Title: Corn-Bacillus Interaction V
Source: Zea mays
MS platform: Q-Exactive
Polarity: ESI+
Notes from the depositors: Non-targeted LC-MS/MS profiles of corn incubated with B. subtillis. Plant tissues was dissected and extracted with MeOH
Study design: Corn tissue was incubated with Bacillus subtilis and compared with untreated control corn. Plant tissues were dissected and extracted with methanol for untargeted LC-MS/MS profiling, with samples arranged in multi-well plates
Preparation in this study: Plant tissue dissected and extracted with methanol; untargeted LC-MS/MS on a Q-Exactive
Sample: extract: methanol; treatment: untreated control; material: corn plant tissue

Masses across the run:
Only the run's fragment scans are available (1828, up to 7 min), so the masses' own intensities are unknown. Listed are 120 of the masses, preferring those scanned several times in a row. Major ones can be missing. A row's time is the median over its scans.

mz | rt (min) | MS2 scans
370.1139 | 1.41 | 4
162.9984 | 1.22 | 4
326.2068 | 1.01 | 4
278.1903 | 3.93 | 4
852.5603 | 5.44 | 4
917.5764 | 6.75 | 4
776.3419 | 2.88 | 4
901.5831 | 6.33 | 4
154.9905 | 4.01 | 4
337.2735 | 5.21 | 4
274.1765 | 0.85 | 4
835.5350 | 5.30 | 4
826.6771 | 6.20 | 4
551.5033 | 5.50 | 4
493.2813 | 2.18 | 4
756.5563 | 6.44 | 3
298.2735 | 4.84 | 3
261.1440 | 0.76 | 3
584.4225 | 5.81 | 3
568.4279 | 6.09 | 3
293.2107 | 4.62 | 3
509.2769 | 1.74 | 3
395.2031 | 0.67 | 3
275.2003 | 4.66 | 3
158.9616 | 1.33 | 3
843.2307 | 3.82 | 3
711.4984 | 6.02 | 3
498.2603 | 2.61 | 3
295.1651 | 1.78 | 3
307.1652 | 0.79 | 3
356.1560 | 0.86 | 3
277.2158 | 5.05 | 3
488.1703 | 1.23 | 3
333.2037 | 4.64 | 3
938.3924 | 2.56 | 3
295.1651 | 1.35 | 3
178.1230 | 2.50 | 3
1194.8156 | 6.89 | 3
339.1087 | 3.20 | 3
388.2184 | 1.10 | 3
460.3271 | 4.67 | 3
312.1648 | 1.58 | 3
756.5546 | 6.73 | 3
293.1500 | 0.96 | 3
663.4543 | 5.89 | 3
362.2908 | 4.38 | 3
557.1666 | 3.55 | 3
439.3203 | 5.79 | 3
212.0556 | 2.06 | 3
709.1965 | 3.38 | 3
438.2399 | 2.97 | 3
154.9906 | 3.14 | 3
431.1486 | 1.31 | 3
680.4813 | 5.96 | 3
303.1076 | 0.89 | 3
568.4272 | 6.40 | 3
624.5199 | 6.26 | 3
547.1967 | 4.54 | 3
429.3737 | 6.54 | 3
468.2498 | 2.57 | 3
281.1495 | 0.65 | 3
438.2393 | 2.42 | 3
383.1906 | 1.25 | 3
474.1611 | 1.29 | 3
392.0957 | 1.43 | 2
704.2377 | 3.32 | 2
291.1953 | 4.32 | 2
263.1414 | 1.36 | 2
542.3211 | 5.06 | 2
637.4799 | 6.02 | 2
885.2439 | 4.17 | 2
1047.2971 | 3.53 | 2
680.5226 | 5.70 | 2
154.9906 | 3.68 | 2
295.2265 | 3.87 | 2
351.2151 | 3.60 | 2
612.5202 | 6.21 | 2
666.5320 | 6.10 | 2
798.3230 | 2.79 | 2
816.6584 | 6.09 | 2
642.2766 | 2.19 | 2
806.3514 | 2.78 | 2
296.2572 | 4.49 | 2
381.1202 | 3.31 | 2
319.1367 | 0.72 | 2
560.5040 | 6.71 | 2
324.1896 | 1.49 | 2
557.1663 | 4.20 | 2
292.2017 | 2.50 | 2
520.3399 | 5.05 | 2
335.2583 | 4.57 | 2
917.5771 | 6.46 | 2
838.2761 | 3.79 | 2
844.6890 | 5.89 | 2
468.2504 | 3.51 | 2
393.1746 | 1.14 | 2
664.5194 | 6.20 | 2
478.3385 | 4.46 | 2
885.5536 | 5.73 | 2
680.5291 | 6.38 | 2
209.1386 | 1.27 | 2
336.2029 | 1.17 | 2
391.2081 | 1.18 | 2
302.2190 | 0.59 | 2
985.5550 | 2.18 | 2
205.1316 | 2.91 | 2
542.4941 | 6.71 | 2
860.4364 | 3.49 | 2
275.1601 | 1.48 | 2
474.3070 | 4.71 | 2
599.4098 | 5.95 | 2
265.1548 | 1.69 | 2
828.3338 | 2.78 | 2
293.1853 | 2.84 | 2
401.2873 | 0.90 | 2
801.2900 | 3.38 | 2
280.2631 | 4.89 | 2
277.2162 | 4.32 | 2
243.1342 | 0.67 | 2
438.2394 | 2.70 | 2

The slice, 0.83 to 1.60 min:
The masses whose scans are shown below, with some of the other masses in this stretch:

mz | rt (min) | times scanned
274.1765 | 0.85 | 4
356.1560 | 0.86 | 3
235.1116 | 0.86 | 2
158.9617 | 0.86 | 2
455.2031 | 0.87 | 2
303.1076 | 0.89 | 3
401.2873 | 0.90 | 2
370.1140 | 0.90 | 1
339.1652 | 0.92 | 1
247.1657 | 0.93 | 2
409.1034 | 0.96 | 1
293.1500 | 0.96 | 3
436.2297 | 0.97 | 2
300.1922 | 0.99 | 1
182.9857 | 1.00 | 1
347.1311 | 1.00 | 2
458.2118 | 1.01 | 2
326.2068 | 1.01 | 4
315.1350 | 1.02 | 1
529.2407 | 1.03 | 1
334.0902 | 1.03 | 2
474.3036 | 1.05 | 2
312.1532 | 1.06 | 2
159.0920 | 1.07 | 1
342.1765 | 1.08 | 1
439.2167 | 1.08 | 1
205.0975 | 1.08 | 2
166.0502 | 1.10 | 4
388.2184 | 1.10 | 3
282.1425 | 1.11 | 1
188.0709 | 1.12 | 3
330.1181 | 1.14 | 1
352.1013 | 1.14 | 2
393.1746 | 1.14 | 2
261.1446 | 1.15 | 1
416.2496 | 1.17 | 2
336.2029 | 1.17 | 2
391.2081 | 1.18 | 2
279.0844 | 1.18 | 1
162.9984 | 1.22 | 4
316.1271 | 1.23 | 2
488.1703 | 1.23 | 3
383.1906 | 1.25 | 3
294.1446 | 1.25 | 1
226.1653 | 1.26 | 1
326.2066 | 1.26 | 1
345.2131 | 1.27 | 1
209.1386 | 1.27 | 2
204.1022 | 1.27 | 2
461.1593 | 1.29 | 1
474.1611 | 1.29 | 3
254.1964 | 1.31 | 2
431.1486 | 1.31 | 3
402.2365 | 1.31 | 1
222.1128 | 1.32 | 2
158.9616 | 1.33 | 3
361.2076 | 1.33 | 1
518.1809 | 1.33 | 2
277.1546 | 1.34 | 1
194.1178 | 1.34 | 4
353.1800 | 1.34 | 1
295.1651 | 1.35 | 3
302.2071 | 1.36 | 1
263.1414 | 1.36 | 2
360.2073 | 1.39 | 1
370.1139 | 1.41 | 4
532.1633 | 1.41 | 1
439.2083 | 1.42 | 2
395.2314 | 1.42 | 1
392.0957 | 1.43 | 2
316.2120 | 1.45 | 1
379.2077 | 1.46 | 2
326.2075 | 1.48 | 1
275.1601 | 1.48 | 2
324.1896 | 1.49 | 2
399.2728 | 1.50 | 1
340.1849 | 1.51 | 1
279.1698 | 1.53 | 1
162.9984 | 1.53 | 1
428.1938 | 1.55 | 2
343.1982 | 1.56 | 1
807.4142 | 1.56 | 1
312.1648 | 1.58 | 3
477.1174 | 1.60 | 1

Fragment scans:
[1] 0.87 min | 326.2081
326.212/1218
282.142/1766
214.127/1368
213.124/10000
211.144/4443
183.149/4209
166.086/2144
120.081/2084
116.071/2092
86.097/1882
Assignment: [M+H]+ of C16H27N3O4; a weak lead is Ile-Pro-Pro, CCC(C)C(N)C(=O)N1CCCC1C(=O)N1CCCC1C(=O)O or something close to it.
Annotated peaks:
86.097 = C5H12N+
116.071 = C5H10NO2+
120.081 = C8H10N+
166.086 = C9H12NO2+
183.149 = C10H19N2O+
211.144 = C11H19N2O2+
213.124 = C10H17N2O3+
Structure candidates for C16H27N3O4 [M+H]+, most likely first:
Ile-Pro-Pro, CCC(C)C(N)C(=O)N1CCCC1C(=O)N1CCCC1C(=O)O 0.33
Leu-Pro-Pro, CC(C)CC(N)C(=O)N1CCCC1C(=O)N1CCCC1C(=O)O 0.18
none of these 0.49

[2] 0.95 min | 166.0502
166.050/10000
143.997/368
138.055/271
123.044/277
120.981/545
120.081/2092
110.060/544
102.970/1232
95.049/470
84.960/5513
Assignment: Ion formula C8H8NO3+; adduct and structure open. A better scan would help confirm this.

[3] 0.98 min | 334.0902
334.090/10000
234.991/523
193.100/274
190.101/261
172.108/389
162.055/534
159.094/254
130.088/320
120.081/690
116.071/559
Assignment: Small ions: 120.081 C8H10N+, 116.071 C5H10NO2+.

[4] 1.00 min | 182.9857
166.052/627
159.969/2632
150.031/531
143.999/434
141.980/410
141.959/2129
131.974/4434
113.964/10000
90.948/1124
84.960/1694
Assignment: Reads as inorganic or metal-containing ion.

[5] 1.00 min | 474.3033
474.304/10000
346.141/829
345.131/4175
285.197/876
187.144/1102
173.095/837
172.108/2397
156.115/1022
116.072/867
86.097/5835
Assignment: Small ions: 86.097 C5H12N+.

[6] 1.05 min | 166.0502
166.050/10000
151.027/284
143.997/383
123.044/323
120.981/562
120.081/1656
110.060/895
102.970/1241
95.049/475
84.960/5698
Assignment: Ion formula C8H8NO3+; adduct and structure open. A better scan would help confirm this.

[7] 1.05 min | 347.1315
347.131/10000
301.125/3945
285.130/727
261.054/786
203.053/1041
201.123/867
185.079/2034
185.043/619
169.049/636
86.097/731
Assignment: Losses from the precursor: CH2O2 to 301.125, C6H10O5 to 185.079. Small ions: 86.097 C5H12N+.

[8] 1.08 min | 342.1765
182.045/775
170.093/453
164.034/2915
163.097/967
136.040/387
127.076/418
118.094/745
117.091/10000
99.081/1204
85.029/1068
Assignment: Ion formula C13H28NO9+; adduct and structure open.
Annotated peaks:
85.029 = C4H5O2+
99.081 = C6H11O+
117.091 = C6H13O2+
127.076 = C7H11O2+
163.097 = C7H15O4+
164.034 = C8H6NO3+
182.045 = C8H8NO4+

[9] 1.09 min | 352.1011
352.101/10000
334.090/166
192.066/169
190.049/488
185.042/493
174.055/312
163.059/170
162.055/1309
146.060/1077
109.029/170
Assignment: C14H19NNaO8+; most likely C14H19NO8 as [M+Na]+. No structure assigned. Another ion of the same compound would help confirm this.
Annotated peaks:
109.029 = C6H5O2+
146.060 = C9H8NO+
162.055 = C9H8NO2+
174.055 = C10H8NO2+
185.042 = C6H10NaO5+
192.066 = C10H10NO3+
334.090 = C14H17NNaO7+ (loss of H2O)
352.101 = precursor

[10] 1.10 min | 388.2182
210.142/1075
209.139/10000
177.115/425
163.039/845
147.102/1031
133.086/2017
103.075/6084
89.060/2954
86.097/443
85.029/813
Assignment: C15H34NO10+; most likely C15H30O10 as [M+NH4]+. No structure assigned.
Annotated peaks:
85.029 = C4H5O2+
89.060 = C4H9O2+
103.075 = C5H11O2+
133.086 = C6H13O3+
147.102 = C7H15O3+
163.039 = C9H7O3+
209.139 = C9H21O5+
Structure candidates for C15H30O10 [M+NH4]+, most likely first:
COCCOCCOCCOCCOC1OC(CO)C(O)C(O)C1O (in silico) 0.22
none of these 0.78

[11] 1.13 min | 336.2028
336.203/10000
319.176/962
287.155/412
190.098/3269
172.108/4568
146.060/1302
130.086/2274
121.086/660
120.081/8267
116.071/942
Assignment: C16H26N5O3+; most likely C16H25N5O3 as [M+H]+. No structure assigned. Class: Carboxylic acids and derivatives.
Annotated peaks:
116.071 = C5H10NO2+
120.081 = C8H10N+
130.086 = C6H12NO2+
146.060 = C9H8NO+
172.108 = C7H14N3O2+
190.098 = C10H12N3O+
319.176 = C16H23N4O3+ (loss of NH3)
336.203 = precursor
Structure candidates for C16H25N5O3 [M+H]+, most likely first:
COC(=O)C(CCCNC(=N)N)NC(=O)C(N)Cc1ccccc1 (in silico) 0.09
N=C(N)NCCCCC(NC(=O)C(N)Cc1ccccc1)C(=O)O (in silico) 0.04
none of these 0.87

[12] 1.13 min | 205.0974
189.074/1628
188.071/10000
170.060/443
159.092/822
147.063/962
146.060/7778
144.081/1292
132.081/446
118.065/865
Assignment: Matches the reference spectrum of Tryptophan. Formula C11H12N2O2, ion [M+H]+, structure NC(Cc1c[nH]c2ccccc12)C(=O)O. Ambiguous: O=C(O)CNCc1c[nH]c2ccccc12 fits too.
Annotated peaks:
118.065 = C8H8N+ (loss of C3H5NO2)
132.081 = C9H10N+ (loss of C2H3NO2)
144.081 = C10H10N+ (loss of CH3NO2)
146.060 = C9H8NO+ (loss of C2H5NO)
159.092 = C10H11N2+ (loss of CH2O2)
170.060 = C11H8NO+ (loss of H2O + NH3)
188.071 = C11H10NO2+ (loss of NH3)

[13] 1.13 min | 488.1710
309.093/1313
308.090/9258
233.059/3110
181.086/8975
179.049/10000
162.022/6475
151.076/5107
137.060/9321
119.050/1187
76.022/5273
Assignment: C20H30N3O9S+; most likely C20H29N3O9S as [M+H]+. No structure assigned.
Annotated peaks:
76.022 = C2H6NS+
137.060 = C8H9O2+
151.076 = C9H11O2+
162.022 = C5H8NO3S+
181.086 = C10H13O3+
Structure candidates for C20H29N3O9S [M+H]+, most likely first:
COc1cc(C(CCO)SCC(NC(=O)CCC(N)C(=O)O)C(=O)NCC(=O)O)ccc1O (in silico) 0.18
COc1cc(CC(CO)SCC(NC(=O)CCC(N)C(=O)O)C(=O)NCC(=O)O)ccc1O 0.06
none of these 0.76

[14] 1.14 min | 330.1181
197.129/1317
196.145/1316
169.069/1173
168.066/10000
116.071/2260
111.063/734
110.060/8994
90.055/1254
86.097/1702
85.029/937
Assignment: Comes out with scan 9, and together they fit one molecule, C14H19NO8, as [M+Na]+ there and [M+H]+ here. That would make the ion C14H20NO8+.
Annotated peaks:
85.029 = C4H5O2+
86.097 = C5H12N+
90.055 = C3H8NO2+
110.060 = C6H8NO+
116.071 = C5H10NO2+
168.066 = C8H10NO3+
Structure candidates for C14H19NO8 [M+H]+, most likely first:
O=C(CO)Nc1ccccc1OC1OC(CO)C(O)C(O)C1O (in silico) 0.17
O=C(CO)Nc1ccc(OC2OC(CO)C(O)C(O)C2O)cc1 (in silico) 0.03
none of these 0.80

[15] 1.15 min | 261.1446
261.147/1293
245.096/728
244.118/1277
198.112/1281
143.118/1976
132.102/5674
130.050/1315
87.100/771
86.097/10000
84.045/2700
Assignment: C11H21N2O5+; most likely C11H20N2O5 as [M+H]+. No structure assigned.
Annotated peaks:
84.045 = C4H6NO+
86.097 = C5H12N+
130.050 = C5H8NO3+
132.102 = C6H14NO2+
143.118 = C7H15N2O+
198.112 = C10H16NO3+ (loss of CH5NO2)
244.118 = C11H18NO5+ (loss of NH3)
261.147 = precursor
Structure candidates for C11H20N2O5 [M+H]+, most likely first:
gamma-Glutamylleucine, CC(C)CC(NC(=O)CCC(N)C(=O)O)C(=O)O 0.19
gamma-Glu-Ile, CCC(C)C(NC(=O)CCC(N)C(=O)O)C(=O)O 0.11
Glu-Leu, CC(C)CC(NC(=O)C(N)CCC(=O)O)C(=O)O 0.09
none of these 0.61

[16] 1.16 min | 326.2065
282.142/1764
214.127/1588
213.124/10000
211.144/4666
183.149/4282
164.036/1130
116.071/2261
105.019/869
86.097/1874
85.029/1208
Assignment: C16H28N3O4+; most likely C16H27N3O4 as [M+H]+. No structure assigned.
Annotated peaks:
85.029 = C4H5O2+
86.097 = C5H12N+
105.019 = C3H5O4+
116.071 = C5H10NO2+
183.149 = C10H19N2O+
211.144 = C11H19N2O2+
213.124 = C10H17N2O3+
Structure candidates for C16H27N3O4 [M+H]+, most likely first:
Ile-Pro-Pro, CCC(C)C(N)C(=O)N1CCCC1C(=O)N1CCCC1C(=O)O 0.24
Leu-Pro-Pro, CC(C)CC(N)C(=O)N1CCCC1C(=O)N1CCCC1C(=O)O 0.21
none of these 0.55

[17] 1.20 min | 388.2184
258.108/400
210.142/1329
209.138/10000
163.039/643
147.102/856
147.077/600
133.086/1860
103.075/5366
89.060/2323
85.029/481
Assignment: C15H34NO10+; most likely C15H30O10 as [M+NH4]+. No structure assigned. Class: Organooxygen compounds.
Annotated peaks:
85.029 = C4H5O2+
89.060 = C4H9O2+
103.075 = C5H11O2+
133.086 = C6H13O3+
147.102 = C7H15O3+
163.039 = C9H7O3+
209.138 = C9H21O5+
Structure candidates for C15H30O10 [M+NH4]+, most likely first:
COCCOCCOCCOCCOC1OC(CO)C(O)C(O)C1O (in silico) 0.22
none of these 0.78

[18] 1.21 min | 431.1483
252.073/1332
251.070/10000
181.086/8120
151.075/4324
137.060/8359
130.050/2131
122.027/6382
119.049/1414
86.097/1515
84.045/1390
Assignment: C18H27N2O8S+; most likely C18H26N2O8S as [M+H]+. No structure assigned.
Annotated peaks:
84.045 = C4H6NO+
86.097 = C5H12N+
119.049 = C8H7O+
122.027 = C3H8NO2S+
130.050 = C5H8NO3+
137.060 = C8H9O2+
151.075 = C9H11O2+
181.086 = C10H13O3+
Structure candidates for C18H26N2O8S [M+H]+, most likely first:
COc1cc(C(CCO)SCC(NC(=O)CCC(N)C(=O)O)C(=O)O)ccc1O (in silico) 0.11
none of these 0.89

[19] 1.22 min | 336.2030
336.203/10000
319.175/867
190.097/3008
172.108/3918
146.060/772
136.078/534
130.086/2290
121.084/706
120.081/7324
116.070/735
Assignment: C16H26N5O3+; most likely C16H25N5O3 as [M+H]+. No structure assigned.
Annotated peaks:
116.070 = C5H10NO2+
120.081 = C8H10N+
130.086 = C6H12NO2+
146.060 = C9H8NO+
172.108 = C7H14N3O2+
190.097 = C10H12N3O+
319.175 = C16H23N4O3+ (loss of NH3)
336.203 = precursor
Structure candidates for C16H25N5O3 [M+H]+, most likely first:
COC(=O)C(CCCNC(=N)N)NC(=O)C(N)Cc1ccccc1 (in silico) 0.09
N=C(N)NCCCCC(NC(=O)C(N)Cc1ccccc1)C(=O)O (in silico) 0.04
none of these 0.87

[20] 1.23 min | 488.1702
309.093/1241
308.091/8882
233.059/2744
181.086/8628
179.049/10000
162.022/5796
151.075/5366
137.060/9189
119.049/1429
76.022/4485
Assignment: C20H30N3O9S+; most likely C20H29N3O9S as [M+H]+. No structure assigned. Class: Carboxylic acids and derivatives.
Annotated peaks:
76.022 = C2H6NS+
119.049 = C8H7O+
137.060 = C8H9O2+
151.075 = C9H11O2+
162.022 = C5H8NO3S+
181.086 = C10H13O3+
Structure candidates for C20H29N3O9S [M+H]+, most likely first:
COc1cc(C(CCO)SCC(NC(=O)CCC(N)C(=O)O)C(=O)NCC(=O)O)ccc1O (in silico) 0.18
COc1cc(CC(CO)SCC(NC(=O)CCC(N)C(=O)O)C(=O)NCC(=O)O)ccc1O 0.06
none of these 0.76

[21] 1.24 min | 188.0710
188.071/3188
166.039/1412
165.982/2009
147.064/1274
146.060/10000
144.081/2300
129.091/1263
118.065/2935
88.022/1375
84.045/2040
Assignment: Comes out with scan 12, and together they fit one molecule, C11H12N2O2, as [M+H]+ there and [M+H-NH3]+ here. That would make the ion C11H10NO2+.
Annotated peaks:
84.045 = C4H6NO+
118.065 = C8H8N+ (loss of C3H2O2)
144.081 = C10H10N+ (loss of CO2)
146.060 = C9H8NO+ (loss of C2H2O)
188.071 = precursor

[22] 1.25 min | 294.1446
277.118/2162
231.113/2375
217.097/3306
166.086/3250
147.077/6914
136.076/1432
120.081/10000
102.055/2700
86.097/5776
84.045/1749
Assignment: Ion formula C14H20N3O4+; adduct and structure open. Class: Carboxylic acids and derivatives.
Annotated peaks:
84.045 = C4H6NO+
86.097 = C5H12N+
102.055 = C4H8NO2+
120.081 = C8H10N+
136.076 = C8H10NO+
147.077 = C5H11N2O3+
166.086 = C9H12NO2+
217.097 = C12H13N2O2+ (loss of C2H7NO2)
231.113 = C13H15N2O2+ (loss of CH5NO2)
277.118 = C14H17N2O4+ (loss of NH3)

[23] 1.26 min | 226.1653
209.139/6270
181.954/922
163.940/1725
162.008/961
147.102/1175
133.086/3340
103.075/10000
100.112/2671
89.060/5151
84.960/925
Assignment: Ion formula C9H24NO5+; adduct and structure open. Class: Organooxygen compounds.
Annotated peaks:
89.060 = C4H9O2+
103.075 = C5H11O2+
133.086 = C6H13O3+
147.102 = C7H15O3+
209.139 = C9H21O5+ (loss of NH3)

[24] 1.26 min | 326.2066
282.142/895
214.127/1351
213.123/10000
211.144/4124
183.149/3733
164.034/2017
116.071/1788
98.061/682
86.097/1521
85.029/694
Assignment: C16H28N3O4+; most likely C16H27N3O4 as [M+H]+. No structure assigned. Class: Polypeptides.
Annotated peaks:
85.029 = C4H5O2+
86.097 = C5H12N+
98.061 = C5H8NO+
116.071 = C5H10NO2+
164.034 = C8H6NO3+
183.149 = C10H19N2O+
211.144 = C11H19N2O2+
213.123 = C10H17N2O3+
Structure candidates for C16H27N3O4 [M+H]+, most likely first:
Ile-Pro-Pro, CCC(C)C(N)C(=O)N1CCCC1C(=O)N1CCCC1C(=O)O 0.24
Leu-Pro-Pro, CC(C)CC(N)C(=O)N1CCCC1C(=O)N1CCCC1C(=O)O 0.21
none of these 0.55

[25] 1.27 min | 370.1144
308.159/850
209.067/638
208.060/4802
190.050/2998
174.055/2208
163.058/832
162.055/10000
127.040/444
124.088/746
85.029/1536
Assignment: C16H20NO9+; most likely C16H19NO9 as [M+H]+. No structure assigned.
Annotated peaks:
85.029 = C4H5O2+
162.055 = C9H8NO2+
174.055 = C10H8NO2+
190.050 = C10H8NO3+
208.060 = C10H10NO4+
Structure candidates for C16H19NO9 [M+H]+, most likely first:
7-hydroxy-2-oxindole-3-acetic acid beta-glucoside, O=C(O)CC1C(=O)Nc2c(OC3OC(CO)C(O)C(O)C3O)cccc21 0.15
none of these 0.85

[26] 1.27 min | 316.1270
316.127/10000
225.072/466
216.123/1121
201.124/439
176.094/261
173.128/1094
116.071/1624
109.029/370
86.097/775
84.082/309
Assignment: [M+Na]+ of C14H19N3O4; probably Phe-Gln, NC(=O)CCC(NC(=O)C(N)Cc1ccccc1)C(=O)O or a near isomer. Class: Carboxylic acids and derivatives. Another ion of the same compound would help confirm this.
Annotated peaks:
84.082 = C5H10N+
86.097 = C5H12N+
109.029 = C6H5O2+
116.071 = C5H10NO2+
173.128 = C8H17N2O2+
176.094 = C10H12N2O+•
201.124 = C9H17N2O3+
216.123 = C10H18NO4+
316.127 = precursor

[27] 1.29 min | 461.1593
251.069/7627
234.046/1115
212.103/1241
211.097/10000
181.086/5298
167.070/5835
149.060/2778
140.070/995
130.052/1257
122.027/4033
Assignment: C19H29N2O9S+; most likely C19H28N2O9S as [M+H]+. No structure assigned.
Annotated peaks:
122.027 = C3H8NO2S+
149.060 = C9H9O2+
167.070 = C9H11O3+
181.086 = C10H13O3+
211.097 = C11H15O4+
Structure candidates for C19H28N2O9S [M+H]+, most likely first:
COc1cc(C(CCO)SCC(NC(=O)CCC(N)C(=O)O)C(=O)O)cc(OC)c1O (in silico) 0.16
none of these 0.84

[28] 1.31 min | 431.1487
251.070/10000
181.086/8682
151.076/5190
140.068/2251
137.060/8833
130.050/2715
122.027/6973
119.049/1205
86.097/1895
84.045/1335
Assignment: C18H27N2O8S+; most likely C18H26N2O8S as [M+H]+. No structure assigned. Class: Carboxylic acids and derivatives.
Annotated peaks:
84.045 = C4H6NO+
86.097 = C5H12N+
119.049 = C8H7O+
122.027 = C3H8NO2S+
130.050 = C5H8NO3+
137.060 = C8H9O2+
151.076 = C9H11O2+
181.086 = C10H13O3+
Structure candidates for C18H26N2O8S [M+H]+, most likely first:
COc1cc(C(CCO)SCC(NC(=O)CCC(N)C(=O)O)C(=O)O)ccc1O (in silico) 0.11
none of these 0.89

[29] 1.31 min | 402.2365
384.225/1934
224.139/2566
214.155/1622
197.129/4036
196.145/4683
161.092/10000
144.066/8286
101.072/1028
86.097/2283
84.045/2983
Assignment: C17H32N5O6+; most likely C17H31N5O6 as [M+H]+. No structure assigned. Class: Polypeptides.
Annotated peaks:
84.045 = C4H6NO+
86.097 = C5H12N+
144.066 = C6H10NO3+
161.092 = C6H13N2O3+
196.145 = C10H18N3O+
197.129 = C10H17N2O2+
214.155 = C10H20N3O2+
224.139 = C11H18N3O2+
384.225 = C17H30N5O5+ (loss of H2O)
Structure candidates for C17H31N5O6 [M+H]+, most likely first:
COC(=O)C(CCC(N)=O)NC(=O)C(CC(C)C)NC(=O)C(N)CCC(N)=O (in silico) 0.19
none of these 0.81

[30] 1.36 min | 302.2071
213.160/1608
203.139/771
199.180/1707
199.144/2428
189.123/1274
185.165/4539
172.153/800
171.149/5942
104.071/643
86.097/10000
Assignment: C14H28N3O4+; most likely C14H27N3O4 as [M+H]+. No structure assigned.
Annotated peaks:
86.097 = C5H12N+
104.071 = C4H10NO2+
171.149 = C9H19N2O+
185.165 = C10H21N2O+
189.123 = C8H17N2O3+
199.144 = C10H19N2O2+
199.180 = C11H23N2O+
203.139 = C9H19N2O3+ (loss of C5H9NO)
213.160 = C11H21N2O2+ (loss of C3H7NO2)

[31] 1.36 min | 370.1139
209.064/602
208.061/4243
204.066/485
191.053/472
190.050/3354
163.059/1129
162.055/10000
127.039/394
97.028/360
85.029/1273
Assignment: C16H20NO9+; most likely C16H19NO9 as [M+H]+. No structure assigned.
Annotated peaks:
85.029 = C4H5O2+
162.055 = C9H8NO2+
190.050 = C10H8NO3+
204.066 = C11H10NO3+
208.061 = C10H10NO4+
Structure candidates for C16H19NO9 [M+H]+, most likely first:
7-hydroxy-2-oxindole-3-acetic acid beta-glucoside, O=C(O)CC1C(=O)Nc2c(OC3OC(CO)C(O)C(O)C3O)cccc21 0.15
none of these 0.85

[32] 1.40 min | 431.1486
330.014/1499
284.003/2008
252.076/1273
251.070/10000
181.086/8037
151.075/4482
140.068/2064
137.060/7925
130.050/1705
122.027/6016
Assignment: C18H27N2O8S+; most likely C18H26N2O8S as [M+H]+. No structure assigned.
Annotated peaks:
122.027 = C3H8NO2S+
130.050 = C5H8NO3+
137.060 = C8H9O2+
151.075 = C9H11O2+
181.086 = C10H13O3+
Structure candidates for C18H26N2O8S [M+H]+, most likely first:
COc1cc(C(CCO)SCC(NC(=O)CCC(N)C(=O)O)C(=O)O)ccc1O (in silico) 0.11
none of these 0.89

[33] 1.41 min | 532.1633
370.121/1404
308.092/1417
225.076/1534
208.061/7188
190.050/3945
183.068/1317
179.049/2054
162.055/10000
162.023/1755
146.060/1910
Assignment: C22H30NO14+; most likely C22H29NO14 as [M+H]+. No structure assigned.
Annotated peaks:
146.060 = C9H8NO+
162.055 = C9H8NO2+
179.049 = C13H7O+
183.068 = C12H9NO+•
190.050 = C10H8NO3+
208.061 = C10H10NO4+
225.076 = C11H13O5+

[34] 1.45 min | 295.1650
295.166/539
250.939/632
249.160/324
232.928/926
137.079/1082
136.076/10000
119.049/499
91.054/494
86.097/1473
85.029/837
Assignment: Neutral formula C15H22N2O4 ([M+H]+); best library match H-Tyr-Leu-OH, SMILES CC(C)CC(NC(=O)C(N)Cc1ccc(O)cc1)C(=O)O. The spectrum does not separate it from H-Tyr-Ile-OH (CCC(C)C(NC(=O)C(N)Cc1ccc(O)cc1)C(=O)O).
Annotated peaks:
86.097 = C5H12N+
91.054 = C7H7+
119.049 = C8H7O+
136.076 = C8H10NO+
249.160 = C14H21N2O2+ (loss of CH2O2)
295.166 = precursor

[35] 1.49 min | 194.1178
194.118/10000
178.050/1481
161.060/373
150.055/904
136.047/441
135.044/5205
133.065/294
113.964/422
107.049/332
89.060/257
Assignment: C11H16NO2+; most likely C11H15NO2 as [M+H]+. No structure assigned.
Annotated peaks:
107.049 = C7H7O+ (loss of C4H9NO)
133.065 = C9H9O+ (loss of C2H7NO)
135.044 = C8H7O2+ (loss of C3H9N)
150.055 = C8H8NO2+ (loss of C3H8)
194.118 = precursor

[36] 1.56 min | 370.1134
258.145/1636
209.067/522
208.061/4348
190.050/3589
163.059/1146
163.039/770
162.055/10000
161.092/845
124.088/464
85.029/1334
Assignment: C16H20NO9+; most likely C16H19NO9 as [M+H]+. No structure assigned.
Annotated peaks:
85.029 = C4H5O2+
162.055 = C9H8NO2+
163.039 = C9H7O3+
190.050 = C10H8NO3+
208.061 = C10H10NO4+

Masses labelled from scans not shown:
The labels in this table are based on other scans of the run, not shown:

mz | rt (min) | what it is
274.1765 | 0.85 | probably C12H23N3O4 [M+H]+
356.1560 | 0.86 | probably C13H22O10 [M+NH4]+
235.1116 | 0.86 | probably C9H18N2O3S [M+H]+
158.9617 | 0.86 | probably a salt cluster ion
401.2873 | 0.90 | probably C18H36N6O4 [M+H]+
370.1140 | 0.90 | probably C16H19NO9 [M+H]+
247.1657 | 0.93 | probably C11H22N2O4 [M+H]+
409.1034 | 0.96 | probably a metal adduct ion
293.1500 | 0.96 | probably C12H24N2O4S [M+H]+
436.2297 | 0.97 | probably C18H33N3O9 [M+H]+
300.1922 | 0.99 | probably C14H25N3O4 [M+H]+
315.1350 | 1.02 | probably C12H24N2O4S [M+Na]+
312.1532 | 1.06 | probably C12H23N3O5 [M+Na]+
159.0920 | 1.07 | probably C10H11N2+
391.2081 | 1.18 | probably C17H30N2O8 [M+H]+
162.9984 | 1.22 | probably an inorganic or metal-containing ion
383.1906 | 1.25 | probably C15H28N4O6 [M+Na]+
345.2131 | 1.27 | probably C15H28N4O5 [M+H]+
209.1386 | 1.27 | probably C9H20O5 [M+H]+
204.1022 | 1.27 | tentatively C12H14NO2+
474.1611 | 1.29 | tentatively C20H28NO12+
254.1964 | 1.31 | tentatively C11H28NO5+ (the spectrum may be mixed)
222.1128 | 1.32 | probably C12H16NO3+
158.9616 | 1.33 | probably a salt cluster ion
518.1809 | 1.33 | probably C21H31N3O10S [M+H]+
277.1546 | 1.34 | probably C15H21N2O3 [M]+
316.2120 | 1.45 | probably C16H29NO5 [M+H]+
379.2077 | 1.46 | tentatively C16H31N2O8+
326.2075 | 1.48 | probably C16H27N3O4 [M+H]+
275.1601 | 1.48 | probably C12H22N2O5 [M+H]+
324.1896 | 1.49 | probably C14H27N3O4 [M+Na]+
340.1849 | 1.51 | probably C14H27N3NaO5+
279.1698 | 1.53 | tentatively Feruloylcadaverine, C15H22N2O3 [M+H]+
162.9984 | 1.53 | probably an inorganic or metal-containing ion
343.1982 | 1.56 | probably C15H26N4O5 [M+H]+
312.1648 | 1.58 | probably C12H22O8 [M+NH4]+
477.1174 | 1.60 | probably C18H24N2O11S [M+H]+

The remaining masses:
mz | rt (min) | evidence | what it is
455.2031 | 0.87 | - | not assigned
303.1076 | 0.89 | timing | probably [M+H-2H2O]+ of the molecule that gives 356.1560 (C13H22O10)
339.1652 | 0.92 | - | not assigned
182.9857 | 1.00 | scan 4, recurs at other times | probably an inorganic or metal-containing ion (perhaps background, or a peak's tail)
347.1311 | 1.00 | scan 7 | not assigned
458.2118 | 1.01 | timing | probably [M+Na]+ of the molecule that gives 436.2297 (C18H33N3O9)
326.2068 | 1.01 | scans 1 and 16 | tentatively Ile-Pro-Pro or an isomer, C16H27N3O4 [M+H]+
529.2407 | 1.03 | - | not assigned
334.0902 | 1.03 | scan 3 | not assigned
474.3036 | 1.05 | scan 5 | not assigned
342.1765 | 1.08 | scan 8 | C13H28NO9+
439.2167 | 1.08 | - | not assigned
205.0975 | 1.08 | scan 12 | putatively Tryptophan or an isomer, C11H12N2O2 [M+H]+
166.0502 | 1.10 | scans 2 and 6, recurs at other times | probably C8H8NO3+ (perhaps background, or a peak's tail)
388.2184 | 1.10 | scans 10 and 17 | probably C15H30O10 [M+NH4]+
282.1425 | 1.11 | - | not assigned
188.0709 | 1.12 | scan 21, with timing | probably [M+H-NH3]+ of the molecule that gives 205.0975 (putatively Tryptophan or an isomer)
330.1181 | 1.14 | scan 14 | probably C14H19NO8 [M+H]+
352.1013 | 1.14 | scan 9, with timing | probably [M+Na]+ of the molecule that gives 330.1181 (C14H19NO8)
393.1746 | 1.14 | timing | probably [M+Na]+ of the molecule that gives 388.2184 (C15H30O10)
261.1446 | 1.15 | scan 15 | probably C11H20N2O5 [M+H]+
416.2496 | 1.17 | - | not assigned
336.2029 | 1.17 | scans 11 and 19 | probably C16H25N5O3 [M+H]+
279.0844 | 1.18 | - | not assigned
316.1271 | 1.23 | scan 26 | likely Phe-Gln or an isomer, C14H19N3O4 [M+Na]+
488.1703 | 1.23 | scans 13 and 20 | probably C20H29N3O9S [M+H]+
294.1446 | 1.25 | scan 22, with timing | probably [M+H]+ of the molecule that gives 316.1271 (likely Phe-Gln or an isomer)
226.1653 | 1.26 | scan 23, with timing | probably [M+NH4]+ of the molecule that gives 209.1386 (C9H20O5)
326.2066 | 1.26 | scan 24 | probably C16H27N3O4 [M+H]+
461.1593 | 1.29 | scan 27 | probably C19H28N2O9S [M+H]+
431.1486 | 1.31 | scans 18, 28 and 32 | probably C18H26N2O8S [M+H]+
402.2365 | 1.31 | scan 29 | probably C17H31N5O6 [M+H]+
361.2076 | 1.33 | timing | probably [M+H]+ of the molecule that gives 383.1906 (C15H28N4O6)
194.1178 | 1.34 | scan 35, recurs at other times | probably C11H15NO2 [M+H]+ (perhaps background, or a peak's tail)
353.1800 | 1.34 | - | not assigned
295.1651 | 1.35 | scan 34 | putatively H-Tyr-Leu-OH or an isomer, C15H22N2O4 [M+H]+
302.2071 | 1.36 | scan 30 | probably C14H27N3O4 [M+H]+
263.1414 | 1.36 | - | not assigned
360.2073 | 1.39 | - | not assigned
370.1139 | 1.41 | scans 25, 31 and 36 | probably C16H19NO9 [M+H]+
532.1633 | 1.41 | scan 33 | probably C22H29NO14 [M+H]+
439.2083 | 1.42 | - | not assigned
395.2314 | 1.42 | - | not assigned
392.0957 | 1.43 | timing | probably [M+Na]+ of the molecule that gives 370.1139 (C16H19NO9)
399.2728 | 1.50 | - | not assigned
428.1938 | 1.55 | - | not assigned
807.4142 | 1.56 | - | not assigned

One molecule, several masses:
- At 0.86 min, 2 masses probably come from one molecule, C13H22O10: 356.1560 [M+NH4]+ and 303.1076 [M+H-2H2O]+.
- At 0.97 min, 2 masses probably come from one molecule, C18H33N3O9: 436.2297 [M+H]+ and 458.2118 [M+Na]+.
- At 1.08 min, 2 masses probably come from one molecule, putatively Tryptophan or an isomer (C11H12N2O2): 205.0975 [M+H]+ and 188.0709 [M+H-NH3]+.
- At 1.10 min, 2 masses probably come from one molecule, C15H30O10: 388.2184 [M+NH4]+ and 393.1746 [M+Na]+.
- At 1.14 min, 2 masses probably come from one molecule, C14H19NO8: 330.1181 [M+H]+ and 352.1013 [M+Na]+.
- At 1.23 min, 2 masses probably come from one molecule, likely Phe-Gln or an isomer (C14H19N3O4): 316.1271 [M+Na]+ and 294.1446 [M+H]+.
- At 1.25 min, 2 masses probably come from one molecule, C15H28N4O6: 383.1906 [M+Na]+ and 361.2076 [M+H]+.
- At 1.27 min, 2 masses probably come from one molecule, C9H20O5: 209.1386 [M+H]+ and 226.1653 [M+NH4]+.
- At 1.41 min, 2 masses probably come from one molecule, C16H19NO9: 370.1139 [M+H]+ and 392.0957 [M+Na]+.